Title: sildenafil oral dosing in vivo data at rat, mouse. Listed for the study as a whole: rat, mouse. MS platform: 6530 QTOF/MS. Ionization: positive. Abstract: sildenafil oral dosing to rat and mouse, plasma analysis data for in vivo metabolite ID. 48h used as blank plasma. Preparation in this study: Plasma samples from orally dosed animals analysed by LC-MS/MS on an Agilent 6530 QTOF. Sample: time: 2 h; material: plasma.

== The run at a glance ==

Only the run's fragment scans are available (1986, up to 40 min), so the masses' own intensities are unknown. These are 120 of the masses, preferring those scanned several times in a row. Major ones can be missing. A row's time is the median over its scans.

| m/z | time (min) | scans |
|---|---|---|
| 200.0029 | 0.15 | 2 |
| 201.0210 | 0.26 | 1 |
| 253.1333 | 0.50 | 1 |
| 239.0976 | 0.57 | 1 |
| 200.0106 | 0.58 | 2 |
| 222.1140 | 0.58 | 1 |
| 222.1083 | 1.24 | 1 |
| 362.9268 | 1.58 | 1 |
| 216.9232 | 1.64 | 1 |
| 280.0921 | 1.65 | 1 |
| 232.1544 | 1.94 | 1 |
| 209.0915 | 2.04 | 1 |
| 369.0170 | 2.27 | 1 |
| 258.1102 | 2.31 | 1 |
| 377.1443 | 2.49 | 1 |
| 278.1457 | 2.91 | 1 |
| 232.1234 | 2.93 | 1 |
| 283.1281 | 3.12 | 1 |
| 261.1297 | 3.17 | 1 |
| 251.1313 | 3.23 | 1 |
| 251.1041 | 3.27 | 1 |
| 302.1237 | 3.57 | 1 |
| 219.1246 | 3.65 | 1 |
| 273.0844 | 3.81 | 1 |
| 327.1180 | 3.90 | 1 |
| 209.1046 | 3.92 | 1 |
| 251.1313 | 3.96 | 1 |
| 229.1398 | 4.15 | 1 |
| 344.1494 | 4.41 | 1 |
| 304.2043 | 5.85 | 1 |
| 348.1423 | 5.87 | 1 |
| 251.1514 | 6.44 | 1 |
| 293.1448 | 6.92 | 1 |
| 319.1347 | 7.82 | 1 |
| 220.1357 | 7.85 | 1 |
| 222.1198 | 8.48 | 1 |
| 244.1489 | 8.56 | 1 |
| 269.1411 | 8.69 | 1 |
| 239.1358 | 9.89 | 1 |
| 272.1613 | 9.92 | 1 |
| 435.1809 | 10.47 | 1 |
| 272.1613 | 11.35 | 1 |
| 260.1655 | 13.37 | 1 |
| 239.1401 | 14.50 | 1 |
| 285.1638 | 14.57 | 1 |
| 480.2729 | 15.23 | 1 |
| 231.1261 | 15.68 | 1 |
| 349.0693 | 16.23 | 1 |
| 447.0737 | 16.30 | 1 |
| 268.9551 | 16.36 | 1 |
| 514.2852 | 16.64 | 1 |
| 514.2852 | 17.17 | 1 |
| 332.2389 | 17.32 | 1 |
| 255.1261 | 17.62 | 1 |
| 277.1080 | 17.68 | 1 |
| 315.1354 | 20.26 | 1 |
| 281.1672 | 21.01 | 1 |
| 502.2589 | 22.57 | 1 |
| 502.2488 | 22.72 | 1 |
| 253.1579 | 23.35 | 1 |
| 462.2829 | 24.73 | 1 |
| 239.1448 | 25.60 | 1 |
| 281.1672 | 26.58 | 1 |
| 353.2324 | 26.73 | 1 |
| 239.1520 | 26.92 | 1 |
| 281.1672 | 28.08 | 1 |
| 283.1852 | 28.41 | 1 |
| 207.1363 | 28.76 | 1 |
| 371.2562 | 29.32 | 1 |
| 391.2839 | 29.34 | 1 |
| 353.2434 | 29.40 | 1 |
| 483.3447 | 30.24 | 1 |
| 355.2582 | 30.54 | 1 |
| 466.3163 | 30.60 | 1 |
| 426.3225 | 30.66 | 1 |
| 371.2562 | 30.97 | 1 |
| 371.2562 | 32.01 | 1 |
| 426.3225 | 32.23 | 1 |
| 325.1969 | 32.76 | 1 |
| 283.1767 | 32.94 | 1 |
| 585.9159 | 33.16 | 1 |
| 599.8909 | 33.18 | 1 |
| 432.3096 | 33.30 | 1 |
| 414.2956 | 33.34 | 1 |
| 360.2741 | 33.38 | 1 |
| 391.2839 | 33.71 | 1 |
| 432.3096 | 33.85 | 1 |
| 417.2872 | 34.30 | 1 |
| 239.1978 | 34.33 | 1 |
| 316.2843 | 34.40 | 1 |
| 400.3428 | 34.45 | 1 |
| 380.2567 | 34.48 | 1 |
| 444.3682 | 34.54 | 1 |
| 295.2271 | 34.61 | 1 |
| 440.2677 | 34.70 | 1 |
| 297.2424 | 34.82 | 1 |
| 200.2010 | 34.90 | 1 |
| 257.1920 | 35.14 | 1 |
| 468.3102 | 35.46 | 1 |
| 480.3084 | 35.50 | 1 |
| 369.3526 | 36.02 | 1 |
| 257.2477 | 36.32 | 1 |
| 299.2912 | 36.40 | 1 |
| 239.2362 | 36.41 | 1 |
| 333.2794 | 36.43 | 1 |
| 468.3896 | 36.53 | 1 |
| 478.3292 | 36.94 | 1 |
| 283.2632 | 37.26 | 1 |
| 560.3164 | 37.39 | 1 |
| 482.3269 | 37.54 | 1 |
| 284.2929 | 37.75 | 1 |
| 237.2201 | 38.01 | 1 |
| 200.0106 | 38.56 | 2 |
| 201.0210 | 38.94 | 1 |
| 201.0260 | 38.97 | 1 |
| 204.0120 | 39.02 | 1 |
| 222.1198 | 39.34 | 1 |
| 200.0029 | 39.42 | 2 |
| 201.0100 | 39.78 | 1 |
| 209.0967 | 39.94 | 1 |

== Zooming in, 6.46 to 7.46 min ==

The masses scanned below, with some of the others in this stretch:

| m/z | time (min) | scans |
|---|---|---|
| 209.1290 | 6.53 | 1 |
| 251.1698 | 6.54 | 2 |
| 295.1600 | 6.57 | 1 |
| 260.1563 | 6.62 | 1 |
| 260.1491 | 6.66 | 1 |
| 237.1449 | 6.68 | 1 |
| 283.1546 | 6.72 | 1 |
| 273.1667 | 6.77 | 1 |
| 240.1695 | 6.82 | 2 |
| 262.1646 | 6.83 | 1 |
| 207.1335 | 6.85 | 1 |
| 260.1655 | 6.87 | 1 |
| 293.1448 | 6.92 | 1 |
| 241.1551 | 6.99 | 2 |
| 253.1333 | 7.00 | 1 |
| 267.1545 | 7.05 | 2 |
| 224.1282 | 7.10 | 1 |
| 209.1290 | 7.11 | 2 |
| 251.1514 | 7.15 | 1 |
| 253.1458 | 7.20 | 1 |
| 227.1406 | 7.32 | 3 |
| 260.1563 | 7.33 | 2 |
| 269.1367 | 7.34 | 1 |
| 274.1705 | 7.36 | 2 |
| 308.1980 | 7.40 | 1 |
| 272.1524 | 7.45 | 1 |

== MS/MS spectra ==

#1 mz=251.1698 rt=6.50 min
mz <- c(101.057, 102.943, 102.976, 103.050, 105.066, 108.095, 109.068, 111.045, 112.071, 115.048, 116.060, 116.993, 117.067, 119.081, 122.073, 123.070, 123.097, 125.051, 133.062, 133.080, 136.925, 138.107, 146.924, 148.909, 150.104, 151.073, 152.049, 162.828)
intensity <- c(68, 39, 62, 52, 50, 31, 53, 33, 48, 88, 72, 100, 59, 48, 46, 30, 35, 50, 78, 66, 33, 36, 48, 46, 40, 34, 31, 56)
Small ions: 105.066 C3H9N2O2+, 103.050 C3H7N2O2+. No confident formula. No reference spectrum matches.

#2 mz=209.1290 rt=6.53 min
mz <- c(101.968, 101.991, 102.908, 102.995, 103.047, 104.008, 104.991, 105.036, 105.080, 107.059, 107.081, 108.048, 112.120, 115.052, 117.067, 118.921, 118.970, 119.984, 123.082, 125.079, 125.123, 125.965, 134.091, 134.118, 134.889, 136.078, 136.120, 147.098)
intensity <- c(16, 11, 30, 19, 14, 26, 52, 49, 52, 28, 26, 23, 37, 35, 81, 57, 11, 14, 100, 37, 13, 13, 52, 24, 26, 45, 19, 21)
Tentative composition C11H17N2O2+. This scan alone may not settle the call. Much of the strong signal is not assigned to this ion.

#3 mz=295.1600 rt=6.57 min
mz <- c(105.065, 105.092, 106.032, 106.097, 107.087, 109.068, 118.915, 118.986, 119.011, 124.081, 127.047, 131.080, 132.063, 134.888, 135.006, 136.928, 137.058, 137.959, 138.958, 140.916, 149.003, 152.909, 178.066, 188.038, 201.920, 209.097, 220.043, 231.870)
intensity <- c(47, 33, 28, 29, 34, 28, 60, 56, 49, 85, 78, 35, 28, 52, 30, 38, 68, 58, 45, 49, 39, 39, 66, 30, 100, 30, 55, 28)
No confident formula. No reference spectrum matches.

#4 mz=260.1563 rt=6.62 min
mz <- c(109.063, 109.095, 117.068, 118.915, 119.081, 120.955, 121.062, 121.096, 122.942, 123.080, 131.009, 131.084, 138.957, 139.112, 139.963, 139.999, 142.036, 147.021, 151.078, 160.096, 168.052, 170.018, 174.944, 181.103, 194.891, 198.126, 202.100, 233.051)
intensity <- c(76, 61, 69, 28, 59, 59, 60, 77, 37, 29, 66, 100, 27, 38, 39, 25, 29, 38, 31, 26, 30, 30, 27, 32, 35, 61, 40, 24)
No confident formula. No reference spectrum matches.

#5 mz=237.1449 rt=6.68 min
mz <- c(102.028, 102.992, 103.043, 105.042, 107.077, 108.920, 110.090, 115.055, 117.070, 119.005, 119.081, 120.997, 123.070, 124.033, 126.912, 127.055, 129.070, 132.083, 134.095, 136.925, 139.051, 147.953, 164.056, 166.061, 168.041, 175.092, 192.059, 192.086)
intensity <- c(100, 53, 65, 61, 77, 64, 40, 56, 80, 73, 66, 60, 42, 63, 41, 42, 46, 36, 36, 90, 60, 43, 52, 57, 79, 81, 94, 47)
Mass differences fit C2H7N to 192.086. No confident formula. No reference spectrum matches.

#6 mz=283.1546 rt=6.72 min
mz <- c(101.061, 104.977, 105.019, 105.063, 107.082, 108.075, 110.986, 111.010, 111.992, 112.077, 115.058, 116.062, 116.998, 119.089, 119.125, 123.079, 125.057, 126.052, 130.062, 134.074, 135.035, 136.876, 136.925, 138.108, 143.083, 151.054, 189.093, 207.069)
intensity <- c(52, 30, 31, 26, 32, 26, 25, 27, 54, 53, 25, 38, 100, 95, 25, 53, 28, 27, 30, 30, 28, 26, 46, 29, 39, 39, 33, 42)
Small ions: 107.082 C3H11N2O2+, 105.019 C3H5O4+. No confident formula. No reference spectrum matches.

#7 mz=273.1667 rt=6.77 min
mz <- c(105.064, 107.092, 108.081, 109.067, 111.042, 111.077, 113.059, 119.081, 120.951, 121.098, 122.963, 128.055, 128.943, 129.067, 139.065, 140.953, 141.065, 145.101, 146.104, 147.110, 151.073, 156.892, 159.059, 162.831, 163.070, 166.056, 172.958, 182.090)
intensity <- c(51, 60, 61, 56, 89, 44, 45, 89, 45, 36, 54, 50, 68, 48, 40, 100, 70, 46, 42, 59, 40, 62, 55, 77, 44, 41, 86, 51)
Small ions: 145.101 C11H13+, 108.081 C7H10N+. No confident formula. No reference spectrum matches.

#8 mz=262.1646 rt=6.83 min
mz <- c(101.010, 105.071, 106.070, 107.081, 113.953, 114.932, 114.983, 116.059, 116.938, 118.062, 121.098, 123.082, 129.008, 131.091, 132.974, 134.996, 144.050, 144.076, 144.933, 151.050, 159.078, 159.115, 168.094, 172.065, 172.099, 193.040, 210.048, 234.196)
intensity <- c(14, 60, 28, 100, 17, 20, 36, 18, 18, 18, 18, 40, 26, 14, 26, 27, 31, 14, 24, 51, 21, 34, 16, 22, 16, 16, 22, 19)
Tentative composition C12H24NO5+. Another ion of the same compound would help confirm this. Much of the strong signal is not assigned to this ion.

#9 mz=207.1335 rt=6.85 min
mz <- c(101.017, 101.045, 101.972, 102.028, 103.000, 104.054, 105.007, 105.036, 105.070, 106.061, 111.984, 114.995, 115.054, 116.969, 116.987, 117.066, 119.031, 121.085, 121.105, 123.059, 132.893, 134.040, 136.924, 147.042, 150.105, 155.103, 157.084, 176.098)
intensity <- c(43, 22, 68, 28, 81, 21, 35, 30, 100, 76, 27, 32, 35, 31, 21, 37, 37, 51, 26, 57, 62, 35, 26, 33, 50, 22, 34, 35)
Small ions: 117.066 C4H9N2O2+. No confident formula. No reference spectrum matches.

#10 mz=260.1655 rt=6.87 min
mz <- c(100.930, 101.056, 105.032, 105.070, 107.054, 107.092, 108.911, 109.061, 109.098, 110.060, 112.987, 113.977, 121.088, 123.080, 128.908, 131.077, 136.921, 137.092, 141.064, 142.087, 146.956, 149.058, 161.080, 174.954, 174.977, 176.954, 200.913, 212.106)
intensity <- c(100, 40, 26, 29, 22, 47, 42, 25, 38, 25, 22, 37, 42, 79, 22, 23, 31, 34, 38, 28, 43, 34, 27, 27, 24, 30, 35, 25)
Small ions: 142.087 C7H12NO2+, 110.060 C6H8NO+, 105.070 C8H9+. No confident formula. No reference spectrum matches.

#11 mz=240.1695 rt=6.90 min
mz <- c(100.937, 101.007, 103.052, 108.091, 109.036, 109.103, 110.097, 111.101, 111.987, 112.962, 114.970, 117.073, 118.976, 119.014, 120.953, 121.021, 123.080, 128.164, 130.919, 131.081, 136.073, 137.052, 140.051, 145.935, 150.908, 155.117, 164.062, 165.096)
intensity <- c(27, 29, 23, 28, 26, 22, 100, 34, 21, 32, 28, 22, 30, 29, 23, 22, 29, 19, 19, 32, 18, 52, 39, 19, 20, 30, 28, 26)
Small ions: 110.097 C7H12N+. No confident formula. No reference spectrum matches.

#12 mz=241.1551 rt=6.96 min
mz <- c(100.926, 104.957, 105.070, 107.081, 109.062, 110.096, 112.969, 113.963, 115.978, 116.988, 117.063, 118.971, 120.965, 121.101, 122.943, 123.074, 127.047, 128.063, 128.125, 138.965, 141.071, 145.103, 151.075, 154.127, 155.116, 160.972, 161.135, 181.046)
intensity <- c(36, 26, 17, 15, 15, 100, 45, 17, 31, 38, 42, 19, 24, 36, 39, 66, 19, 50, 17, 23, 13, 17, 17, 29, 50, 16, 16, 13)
Tentative composition C12H21N2O3+. This scan alone may not settle the call. Much of the strong signal is not assigned to this ion.

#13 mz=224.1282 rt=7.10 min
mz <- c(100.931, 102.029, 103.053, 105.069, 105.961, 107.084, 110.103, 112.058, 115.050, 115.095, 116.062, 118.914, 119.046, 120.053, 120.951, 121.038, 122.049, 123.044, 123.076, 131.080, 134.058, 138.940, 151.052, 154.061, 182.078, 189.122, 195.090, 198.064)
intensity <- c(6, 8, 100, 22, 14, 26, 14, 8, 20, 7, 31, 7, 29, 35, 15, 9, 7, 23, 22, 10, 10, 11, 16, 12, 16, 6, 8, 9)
Tentative composition C12H18NO3+. Much of the strong signal is not assigned to this ion.

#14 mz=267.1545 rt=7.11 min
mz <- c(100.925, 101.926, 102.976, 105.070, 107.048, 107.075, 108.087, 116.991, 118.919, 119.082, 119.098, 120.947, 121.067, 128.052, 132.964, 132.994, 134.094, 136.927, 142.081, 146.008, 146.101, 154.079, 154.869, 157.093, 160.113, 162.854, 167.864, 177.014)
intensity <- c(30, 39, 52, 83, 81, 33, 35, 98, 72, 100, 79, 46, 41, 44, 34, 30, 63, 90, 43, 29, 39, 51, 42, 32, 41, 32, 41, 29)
Small ions: 119.082 C4H11N2O2+. No confident formula. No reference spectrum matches.

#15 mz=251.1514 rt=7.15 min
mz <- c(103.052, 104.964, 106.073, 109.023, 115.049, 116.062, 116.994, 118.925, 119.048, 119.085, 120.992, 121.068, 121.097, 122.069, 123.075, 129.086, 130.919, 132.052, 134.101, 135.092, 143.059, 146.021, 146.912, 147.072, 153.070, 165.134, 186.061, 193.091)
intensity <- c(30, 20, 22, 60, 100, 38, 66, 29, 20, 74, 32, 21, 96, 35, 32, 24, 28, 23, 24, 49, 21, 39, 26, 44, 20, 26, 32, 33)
Small ions: 135.092 C8H11N2+, 121.097 C4H13N2O2+. No confident formula. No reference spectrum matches.

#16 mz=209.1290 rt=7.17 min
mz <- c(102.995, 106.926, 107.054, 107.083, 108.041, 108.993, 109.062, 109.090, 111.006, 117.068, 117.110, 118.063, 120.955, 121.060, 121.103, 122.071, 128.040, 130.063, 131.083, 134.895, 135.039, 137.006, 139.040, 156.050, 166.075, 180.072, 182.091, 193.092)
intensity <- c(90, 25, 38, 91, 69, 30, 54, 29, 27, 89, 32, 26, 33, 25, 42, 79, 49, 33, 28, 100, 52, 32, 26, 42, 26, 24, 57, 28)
Tentative composition C11H17N2O2+. This scan alone may not settle the call. Much of the strong signal is not assigned to this ion.

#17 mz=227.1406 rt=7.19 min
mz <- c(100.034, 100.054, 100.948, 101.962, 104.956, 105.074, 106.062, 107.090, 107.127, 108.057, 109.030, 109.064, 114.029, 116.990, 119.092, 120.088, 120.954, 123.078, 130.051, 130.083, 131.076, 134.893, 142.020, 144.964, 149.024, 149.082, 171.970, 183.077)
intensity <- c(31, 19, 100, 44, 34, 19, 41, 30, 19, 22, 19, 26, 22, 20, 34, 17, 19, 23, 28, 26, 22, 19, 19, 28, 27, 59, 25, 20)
No confident formula. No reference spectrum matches.

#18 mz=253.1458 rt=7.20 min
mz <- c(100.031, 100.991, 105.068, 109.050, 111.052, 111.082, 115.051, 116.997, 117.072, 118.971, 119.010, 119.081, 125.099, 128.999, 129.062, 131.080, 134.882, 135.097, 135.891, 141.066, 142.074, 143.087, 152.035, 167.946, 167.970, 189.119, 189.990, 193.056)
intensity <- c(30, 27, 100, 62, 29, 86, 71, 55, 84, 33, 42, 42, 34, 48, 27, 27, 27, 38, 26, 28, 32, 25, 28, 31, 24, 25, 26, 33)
No confident formula. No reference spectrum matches.

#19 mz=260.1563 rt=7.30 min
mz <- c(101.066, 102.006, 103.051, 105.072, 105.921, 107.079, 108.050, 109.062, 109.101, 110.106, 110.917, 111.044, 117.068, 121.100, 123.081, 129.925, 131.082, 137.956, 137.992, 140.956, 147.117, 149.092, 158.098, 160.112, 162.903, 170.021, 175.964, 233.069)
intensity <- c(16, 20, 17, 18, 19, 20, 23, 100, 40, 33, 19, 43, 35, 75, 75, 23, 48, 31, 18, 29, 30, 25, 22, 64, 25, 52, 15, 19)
No confident formula. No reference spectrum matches.

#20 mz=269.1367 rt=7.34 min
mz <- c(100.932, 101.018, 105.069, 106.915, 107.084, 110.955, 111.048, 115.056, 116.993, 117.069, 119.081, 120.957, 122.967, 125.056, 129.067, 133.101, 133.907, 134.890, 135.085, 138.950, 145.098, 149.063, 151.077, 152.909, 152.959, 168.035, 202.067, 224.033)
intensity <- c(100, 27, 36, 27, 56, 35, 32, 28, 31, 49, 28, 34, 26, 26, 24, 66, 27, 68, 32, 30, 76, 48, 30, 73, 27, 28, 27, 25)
Mass differences fit C6H10O5 to 107.084. Small ions: 133.101 C10H13+, 119.081 C4H11N2O2+. No confident formula. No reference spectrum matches.

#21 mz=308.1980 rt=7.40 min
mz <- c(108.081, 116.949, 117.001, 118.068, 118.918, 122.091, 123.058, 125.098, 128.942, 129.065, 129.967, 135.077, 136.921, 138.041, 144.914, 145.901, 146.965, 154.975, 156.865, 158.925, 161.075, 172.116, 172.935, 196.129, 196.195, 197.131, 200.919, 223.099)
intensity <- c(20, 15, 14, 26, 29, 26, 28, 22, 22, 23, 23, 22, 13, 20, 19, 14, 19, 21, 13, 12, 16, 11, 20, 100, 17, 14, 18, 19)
Small ions: 108.081 C7H10N+. No confident formula. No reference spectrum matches.

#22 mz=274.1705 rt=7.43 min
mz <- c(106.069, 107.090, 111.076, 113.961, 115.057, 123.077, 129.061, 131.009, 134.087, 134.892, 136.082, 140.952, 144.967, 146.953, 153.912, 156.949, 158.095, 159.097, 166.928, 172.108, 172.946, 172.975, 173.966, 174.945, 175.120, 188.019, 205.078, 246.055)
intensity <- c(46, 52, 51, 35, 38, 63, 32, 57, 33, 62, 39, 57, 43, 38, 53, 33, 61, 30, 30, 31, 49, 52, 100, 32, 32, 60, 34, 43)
No confident formula. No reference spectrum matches.

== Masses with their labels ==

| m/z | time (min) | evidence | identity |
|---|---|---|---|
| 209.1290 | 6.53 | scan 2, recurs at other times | tentatively C11H17N2O2+ (the spectrum may be mixed) (perhaps background, or a peak's tail) |
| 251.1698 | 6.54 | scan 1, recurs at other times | not assigned (perhaps background, or a peak's tail) |
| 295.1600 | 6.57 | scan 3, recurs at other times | not assigned (perhaps background, or a peak's tail) |
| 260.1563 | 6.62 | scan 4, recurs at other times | not assigned (perhaps background, or a peak's tail) |
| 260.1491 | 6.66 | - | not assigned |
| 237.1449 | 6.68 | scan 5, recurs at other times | not assigned (perhaps background, or a peak's tail) |
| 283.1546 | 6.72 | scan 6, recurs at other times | not assigned (perhaps background, or a peak's tail) |
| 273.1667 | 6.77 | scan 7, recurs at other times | not assigned (perhaps background, or a peak's tail) |
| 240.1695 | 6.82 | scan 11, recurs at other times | not assigned (perhaps background, or a peak's tail) |
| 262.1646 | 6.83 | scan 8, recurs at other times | tentatively C12H24NO5+ (the spectrum may be mixed) (perhaps background, or a peak's tail) |
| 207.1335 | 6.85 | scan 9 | not assigned |
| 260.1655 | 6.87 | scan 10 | not assigned |
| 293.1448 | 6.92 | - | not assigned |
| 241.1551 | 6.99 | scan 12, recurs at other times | tentatively C12H21N2O3+ (the spectrum may be mixed) (perhaps background, or a peak's tail) |
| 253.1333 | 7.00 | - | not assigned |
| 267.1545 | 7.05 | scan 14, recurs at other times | not assigned (perhaps background, or a peak's tail) |
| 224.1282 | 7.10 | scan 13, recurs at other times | tentatively C12H18NO3+ (the spectrum may be mixed) (perhaps background, or a peak's tail) |
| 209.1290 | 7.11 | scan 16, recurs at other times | tentatively C11H17N2O2+ (the spectrum may be mixed) (perhaps background, or a peak's tail) |
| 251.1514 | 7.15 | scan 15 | not assigned |
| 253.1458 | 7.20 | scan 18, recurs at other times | not assigned (perhaps background, or a peak's tail) |
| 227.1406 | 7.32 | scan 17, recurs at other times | not assigned (perhaps background, or a peak's tail) |
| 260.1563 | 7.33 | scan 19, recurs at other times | not assigned (perhaps background, or a peak's tail) |
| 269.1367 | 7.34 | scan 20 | not assigned |
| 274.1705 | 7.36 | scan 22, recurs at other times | not assigned (perhaps background, or a peak's tail) |
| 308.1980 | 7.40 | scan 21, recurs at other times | not assigned (perhaps background, or a peak's tail) |
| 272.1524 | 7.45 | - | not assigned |